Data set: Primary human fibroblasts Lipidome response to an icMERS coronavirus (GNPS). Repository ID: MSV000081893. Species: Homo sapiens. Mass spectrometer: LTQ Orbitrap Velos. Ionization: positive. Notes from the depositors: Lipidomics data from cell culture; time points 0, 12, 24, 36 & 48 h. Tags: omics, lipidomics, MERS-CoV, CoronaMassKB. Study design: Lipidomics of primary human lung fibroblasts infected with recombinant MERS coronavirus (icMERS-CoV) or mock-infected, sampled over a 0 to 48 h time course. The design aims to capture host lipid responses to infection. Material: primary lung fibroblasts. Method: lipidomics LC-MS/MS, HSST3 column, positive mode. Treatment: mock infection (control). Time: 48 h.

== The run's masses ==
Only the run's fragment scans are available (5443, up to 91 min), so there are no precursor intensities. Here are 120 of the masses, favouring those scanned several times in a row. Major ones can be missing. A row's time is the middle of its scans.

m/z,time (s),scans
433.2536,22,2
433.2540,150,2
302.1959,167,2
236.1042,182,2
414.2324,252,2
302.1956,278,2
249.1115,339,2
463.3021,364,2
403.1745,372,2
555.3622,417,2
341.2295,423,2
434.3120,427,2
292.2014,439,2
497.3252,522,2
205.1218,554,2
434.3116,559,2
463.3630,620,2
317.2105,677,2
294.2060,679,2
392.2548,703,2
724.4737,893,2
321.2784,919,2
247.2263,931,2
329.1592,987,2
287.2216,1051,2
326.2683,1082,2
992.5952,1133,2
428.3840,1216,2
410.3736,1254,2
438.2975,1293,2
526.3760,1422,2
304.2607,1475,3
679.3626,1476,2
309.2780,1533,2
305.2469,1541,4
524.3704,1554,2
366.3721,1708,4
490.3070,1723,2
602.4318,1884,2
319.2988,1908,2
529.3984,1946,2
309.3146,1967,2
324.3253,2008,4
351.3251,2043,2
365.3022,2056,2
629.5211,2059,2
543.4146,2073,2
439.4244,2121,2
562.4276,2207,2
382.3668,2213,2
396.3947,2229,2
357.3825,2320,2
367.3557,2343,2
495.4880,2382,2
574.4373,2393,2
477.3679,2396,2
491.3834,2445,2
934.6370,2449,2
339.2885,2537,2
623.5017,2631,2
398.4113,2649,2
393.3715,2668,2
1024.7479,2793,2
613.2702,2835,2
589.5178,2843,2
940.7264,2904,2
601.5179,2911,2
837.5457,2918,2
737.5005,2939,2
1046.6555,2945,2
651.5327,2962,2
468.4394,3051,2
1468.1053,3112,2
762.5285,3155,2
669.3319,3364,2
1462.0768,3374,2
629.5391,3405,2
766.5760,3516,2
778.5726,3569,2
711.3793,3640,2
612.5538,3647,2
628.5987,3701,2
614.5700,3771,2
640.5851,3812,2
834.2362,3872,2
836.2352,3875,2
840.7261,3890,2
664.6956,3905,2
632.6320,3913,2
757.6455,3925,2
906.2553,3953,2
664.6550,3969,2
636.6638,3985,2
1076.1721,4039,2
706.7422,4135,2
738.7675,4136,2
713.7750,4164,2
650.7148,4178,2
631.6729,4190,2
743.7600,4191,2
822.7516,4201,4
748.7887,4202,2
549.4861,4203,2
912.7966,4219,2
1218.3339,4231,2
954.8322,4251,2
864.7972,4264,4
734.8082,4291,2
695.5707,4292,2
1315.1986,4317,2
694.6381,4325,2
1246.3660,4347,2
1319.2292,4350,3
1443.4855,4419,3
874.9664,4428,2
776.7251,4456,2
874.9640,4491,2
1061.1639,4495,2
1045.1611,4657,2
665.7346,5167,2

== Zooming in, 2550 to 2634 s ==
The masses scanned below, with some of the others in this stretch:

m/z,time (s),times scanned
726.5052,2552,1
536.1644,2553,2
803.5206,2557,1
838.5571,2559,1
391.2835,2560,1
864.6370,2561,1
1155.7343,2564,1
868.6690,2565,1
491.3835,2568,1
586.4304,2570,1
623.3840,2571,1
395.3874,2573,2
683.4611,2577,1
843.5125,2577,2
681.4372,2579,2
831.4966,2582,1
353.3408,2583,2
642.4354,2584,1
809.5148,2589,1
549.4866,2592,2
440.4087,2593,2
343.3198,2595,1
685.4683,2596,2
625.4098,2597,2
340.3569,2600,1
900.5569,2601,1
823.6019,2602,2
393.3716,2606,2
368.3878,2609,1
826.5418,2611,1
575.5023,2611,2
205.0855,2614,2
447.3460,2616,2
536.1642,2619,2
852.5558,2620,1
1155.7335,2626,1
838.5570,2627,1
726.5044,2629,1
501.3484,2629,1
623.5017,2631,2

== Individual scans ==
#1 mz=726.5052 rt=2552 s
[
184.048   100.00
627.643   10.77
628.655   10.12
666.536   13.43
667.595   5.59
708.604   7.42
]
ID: Ion formula probably C40H73NO8P+. This scan alone may not settle the call.

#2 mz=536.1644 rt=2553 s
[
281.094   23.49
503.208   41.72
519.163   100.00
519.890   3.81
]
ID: Likely siloxane background ion. This scan alone may not settle the call. (p = 0.93)

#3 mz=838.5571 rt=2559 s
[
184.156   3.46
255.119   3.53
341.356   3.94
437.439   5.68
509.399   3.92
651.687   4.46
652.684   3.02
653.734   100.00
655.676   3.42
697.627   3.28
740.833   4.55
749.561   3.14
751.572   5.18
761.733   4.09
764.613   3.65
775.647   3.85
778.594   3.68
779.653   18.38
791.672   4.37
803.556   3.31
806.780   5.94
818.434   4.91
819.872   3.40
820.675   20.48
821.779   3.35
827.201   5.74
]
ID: Ion formula probably C46H81NO10P+. Some main peaks are unassigned, so the spectrum may be mixed.

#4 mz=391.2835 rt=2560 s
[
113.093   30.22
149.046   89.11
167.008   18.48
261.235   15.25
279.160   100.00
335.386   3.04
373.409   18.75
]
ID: Ion formula probably C24H39O4+. Some main peaks are unassigned, so the spectrum may be mixed.

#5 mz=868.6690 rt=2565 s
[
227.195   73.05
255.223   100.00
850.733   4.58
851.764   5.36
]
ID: Ion formula probably C46H94NO13+. This scan alone may not settle the call. Some main peaks are unassigned, so the spectrum may be mixed.

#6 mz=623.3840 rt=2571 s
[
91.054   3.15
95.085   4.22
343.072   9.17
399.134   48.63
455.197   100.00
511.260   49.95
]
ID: Candidate ion formulas, none certain: C38H56O5P+, score 0.17. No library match.

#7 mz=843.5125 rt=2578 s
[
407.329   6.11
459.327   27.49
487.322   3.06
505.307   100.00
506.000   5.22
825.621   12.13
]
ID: Ion formula probably C46H77NaO10P+.

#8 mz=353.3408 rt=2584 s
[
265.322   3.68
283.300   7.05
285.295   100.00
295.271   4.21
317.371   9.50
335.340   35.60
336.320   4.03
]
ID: Ion formula C23H45O2+; adduct and structure open. This scan alone may not settle the call. Some main peaks are unassigned, so the spectrum may be mixed.

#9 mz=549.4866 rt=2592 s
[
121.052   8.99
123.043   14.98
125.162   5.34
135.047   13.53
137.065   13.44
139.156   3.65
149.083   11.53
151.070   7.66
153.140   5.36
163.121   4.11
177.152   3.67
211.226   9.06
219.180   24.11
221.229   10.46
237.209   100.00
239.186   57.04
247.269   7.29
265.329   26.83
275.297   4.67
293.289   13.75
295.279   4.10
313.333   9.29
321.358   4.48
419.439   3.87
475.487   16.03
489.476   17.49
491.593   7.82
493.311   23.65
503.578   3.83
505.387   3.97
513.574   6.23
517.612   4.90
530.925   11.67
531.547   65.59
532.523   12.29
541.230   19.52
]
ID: Ion formula C35H65O4+; adduct and structure open. This scan alone may not settle the call. Some main peaks are unassigned, so the spectrum may be mixed.

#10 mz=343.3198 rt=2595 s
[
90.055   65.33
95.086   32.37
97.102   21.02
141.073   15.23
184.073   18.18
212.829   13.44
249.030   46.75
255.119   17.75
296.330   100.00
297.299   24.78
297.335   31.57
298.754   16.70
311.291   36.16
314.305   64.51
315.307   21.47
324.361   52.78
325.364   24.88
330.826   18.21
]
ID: Ion formula probably C21H43O3+. This scan alone may not settle the call.

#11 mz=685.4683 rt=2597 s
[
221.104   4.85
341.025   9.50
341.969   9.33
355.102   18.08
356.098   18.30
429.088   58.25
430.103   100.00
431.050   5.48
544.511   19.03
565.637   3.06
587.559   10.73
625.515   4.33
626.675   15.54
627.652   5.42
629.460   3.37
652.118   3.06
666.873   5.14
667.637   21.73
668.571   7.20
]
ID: Likely siloxane background ion. This scan alone may not settle the call. (p = 0.93)

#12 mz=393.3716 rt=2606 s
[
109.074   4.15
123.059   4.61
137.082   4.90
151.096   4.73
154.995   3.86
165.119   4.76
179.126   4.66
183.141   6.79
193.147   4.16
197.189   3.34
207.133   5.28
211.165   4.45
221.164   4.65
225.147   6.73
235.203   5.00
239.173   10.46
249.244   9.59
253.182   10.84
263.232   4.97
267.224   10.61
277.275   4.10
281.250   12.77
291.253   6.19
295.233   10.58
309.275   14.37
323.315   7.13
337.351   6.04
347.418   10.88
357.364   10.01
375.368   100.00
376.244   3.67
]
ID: Ion formula probably C26H49O2+. Some main peaks are unassigned, so the spectrum may be mixed.

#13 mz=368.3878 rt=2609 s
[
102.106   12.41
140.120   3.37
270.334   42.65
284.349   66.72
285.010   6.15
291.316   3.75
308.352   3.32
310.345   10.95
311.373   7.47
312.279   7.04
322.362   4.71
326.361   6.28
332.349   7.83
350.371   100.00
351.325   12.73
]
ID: Ion formula probably C24H50NO+. This scan alone may not settle the call.

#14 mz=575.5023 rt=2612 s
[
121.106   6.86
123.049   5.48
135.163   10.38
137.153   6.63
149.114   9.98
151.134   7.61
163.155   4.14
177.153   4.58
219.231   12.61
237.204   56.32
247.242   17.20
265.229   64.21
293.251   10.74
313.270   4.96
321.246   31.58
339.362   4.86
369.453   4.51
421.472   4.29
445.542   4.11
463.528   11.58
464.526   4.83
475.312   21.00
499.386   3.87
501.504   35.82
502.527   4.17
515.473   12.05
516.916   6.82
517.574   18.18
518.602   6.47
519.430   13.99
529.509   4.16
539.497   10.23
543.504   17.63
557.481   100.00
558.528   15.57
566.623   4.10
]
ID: Ion formula probably C37H67O4+. Some main peaks are unassigned, so the spectrum may be mixed.

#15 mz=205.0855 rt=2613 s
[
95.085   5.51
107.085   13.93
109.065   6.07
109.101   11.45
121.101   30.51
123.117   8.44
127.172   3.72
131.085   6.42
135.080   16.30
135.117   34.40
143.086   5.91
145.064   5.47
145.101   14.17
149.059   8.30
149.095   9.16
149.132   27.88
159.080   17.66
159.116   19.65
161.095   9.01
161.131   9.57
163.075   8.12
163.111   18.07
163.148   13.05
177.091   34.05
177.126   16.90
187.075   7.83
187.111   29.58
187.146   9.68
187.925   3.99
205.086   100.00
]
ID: Ion formula C12H13O3+; adduct and structure open. This scan alone may not settle the call.

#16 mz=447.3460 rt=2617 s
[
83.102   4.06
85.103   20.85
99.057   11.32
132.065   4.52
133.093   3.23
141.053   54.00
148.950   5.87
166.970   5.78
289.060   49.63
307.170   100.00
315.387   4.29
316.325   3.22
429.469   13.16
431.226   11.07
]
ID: Ion formula probably C28H47O4+. Some main peaks are unassigned, so the spectrum may be mixed.

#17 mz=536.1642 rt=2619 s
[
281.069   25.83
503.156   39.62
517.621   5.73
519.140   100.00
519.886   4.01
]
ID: Likely siloxane background ion. This scan alone may not settle the call. (p = 0.93)

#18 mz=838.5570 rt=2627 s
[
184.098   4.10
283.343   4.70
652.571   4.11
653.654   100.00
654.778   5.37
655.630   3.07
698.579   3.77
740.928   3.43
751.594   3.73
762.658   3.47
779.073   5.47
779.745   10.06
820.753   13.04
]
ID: Ion formula probably C46H81NO10P+. This scan alone may not settle the call. Some main peaks are unassigned, so the spectrum may be mixed.

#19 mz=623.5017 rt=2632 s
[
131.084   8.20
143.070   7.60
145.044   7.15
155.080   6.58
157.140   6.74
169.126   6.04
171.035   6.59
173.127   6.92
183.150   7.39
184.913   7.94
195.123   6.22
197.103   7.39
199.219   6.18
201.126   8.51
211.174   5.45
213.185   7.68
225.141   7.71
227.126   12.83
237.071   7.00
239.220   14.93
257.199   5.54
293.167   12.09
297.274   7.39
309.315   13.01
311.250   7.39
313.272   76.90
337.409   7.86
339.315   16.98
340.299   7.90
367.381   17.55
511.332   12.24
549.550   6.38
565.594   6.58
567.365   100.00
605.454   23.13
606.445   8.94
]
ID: Ion formula C41H67O4+; adduct and structure open. This scan alone may not settle the call. Some main peaks are unassigned, so the spectrum may be mixed.

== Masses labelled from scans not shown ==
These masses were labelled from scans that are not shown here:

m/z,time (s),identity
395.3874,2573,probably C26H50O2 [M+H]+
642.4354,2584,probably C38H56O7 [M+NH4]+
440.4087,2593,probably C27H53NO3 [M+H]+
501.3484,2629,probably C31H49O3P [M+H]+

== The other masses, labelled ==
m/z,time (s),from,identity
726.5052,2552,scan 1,tentatively C40H73NO8P+
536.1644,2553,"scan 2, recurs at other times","probably a siloxane background ion (perhaps background, or a peak's tail)"
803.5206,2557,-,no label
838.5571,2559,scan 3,tentatively C46H81NO10P+ (the spectrum may be mixed)
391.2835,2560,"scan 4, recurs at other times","tentatively C24H39O4+ (the spectrum may be mixed) (perhaps background, or a peak's tail)"
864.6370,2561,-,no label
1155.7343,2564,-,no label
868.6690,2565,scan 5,tentatively C46H94NO13+ (the spectrum may be mixed)
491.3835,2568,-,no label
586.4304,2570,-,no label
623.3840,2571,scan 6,no label
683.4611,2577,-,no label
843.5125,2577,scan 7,tentatively C46H77NaO10P+
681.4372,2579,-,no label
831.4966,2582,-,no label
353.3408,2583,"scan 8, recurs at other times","probably C23H45O2+ (the spectrum may be mixed) (perhaps background, or a peak's tail)"
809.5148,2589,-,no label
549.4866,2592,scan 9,probably C35H65O4+ (the spectrum may be mixed)
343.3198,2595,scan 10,tentatively C21H43O3+
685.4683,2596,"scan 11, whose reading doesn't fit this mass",no label
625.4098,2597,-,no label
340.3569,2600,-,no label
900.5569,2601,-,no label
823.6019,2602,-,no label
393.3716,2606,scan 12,tentatively C26H49O2+ (the spectrum may be mixed)
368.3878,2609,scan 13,tentatively C24H50NO+
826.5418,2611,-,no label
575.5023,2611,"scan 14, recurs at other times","tentatively C37H67O4+ (the spectrum may be mixed) (perhaps background, or a peak's tail)"
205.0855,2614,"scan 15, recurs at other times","probably C12H13O3+ (perhaps background, or a peak's tail)"
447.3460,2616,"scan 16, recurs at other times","tentatively C28H47O4+ (the spectrum may be mixed) (perhaps background, or a peak's tail)"
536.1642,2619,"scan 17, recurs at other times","probably a siloxane background ion (perhaps background, or a peak's tail)"
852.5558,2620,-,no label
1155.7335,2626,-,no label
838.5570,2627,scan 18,tentatively C46H81NO10P+ (the spectrum may be mixed)
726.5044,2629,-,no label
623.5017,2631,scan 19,probably C41H67O4+ (the spectrum may be mixed)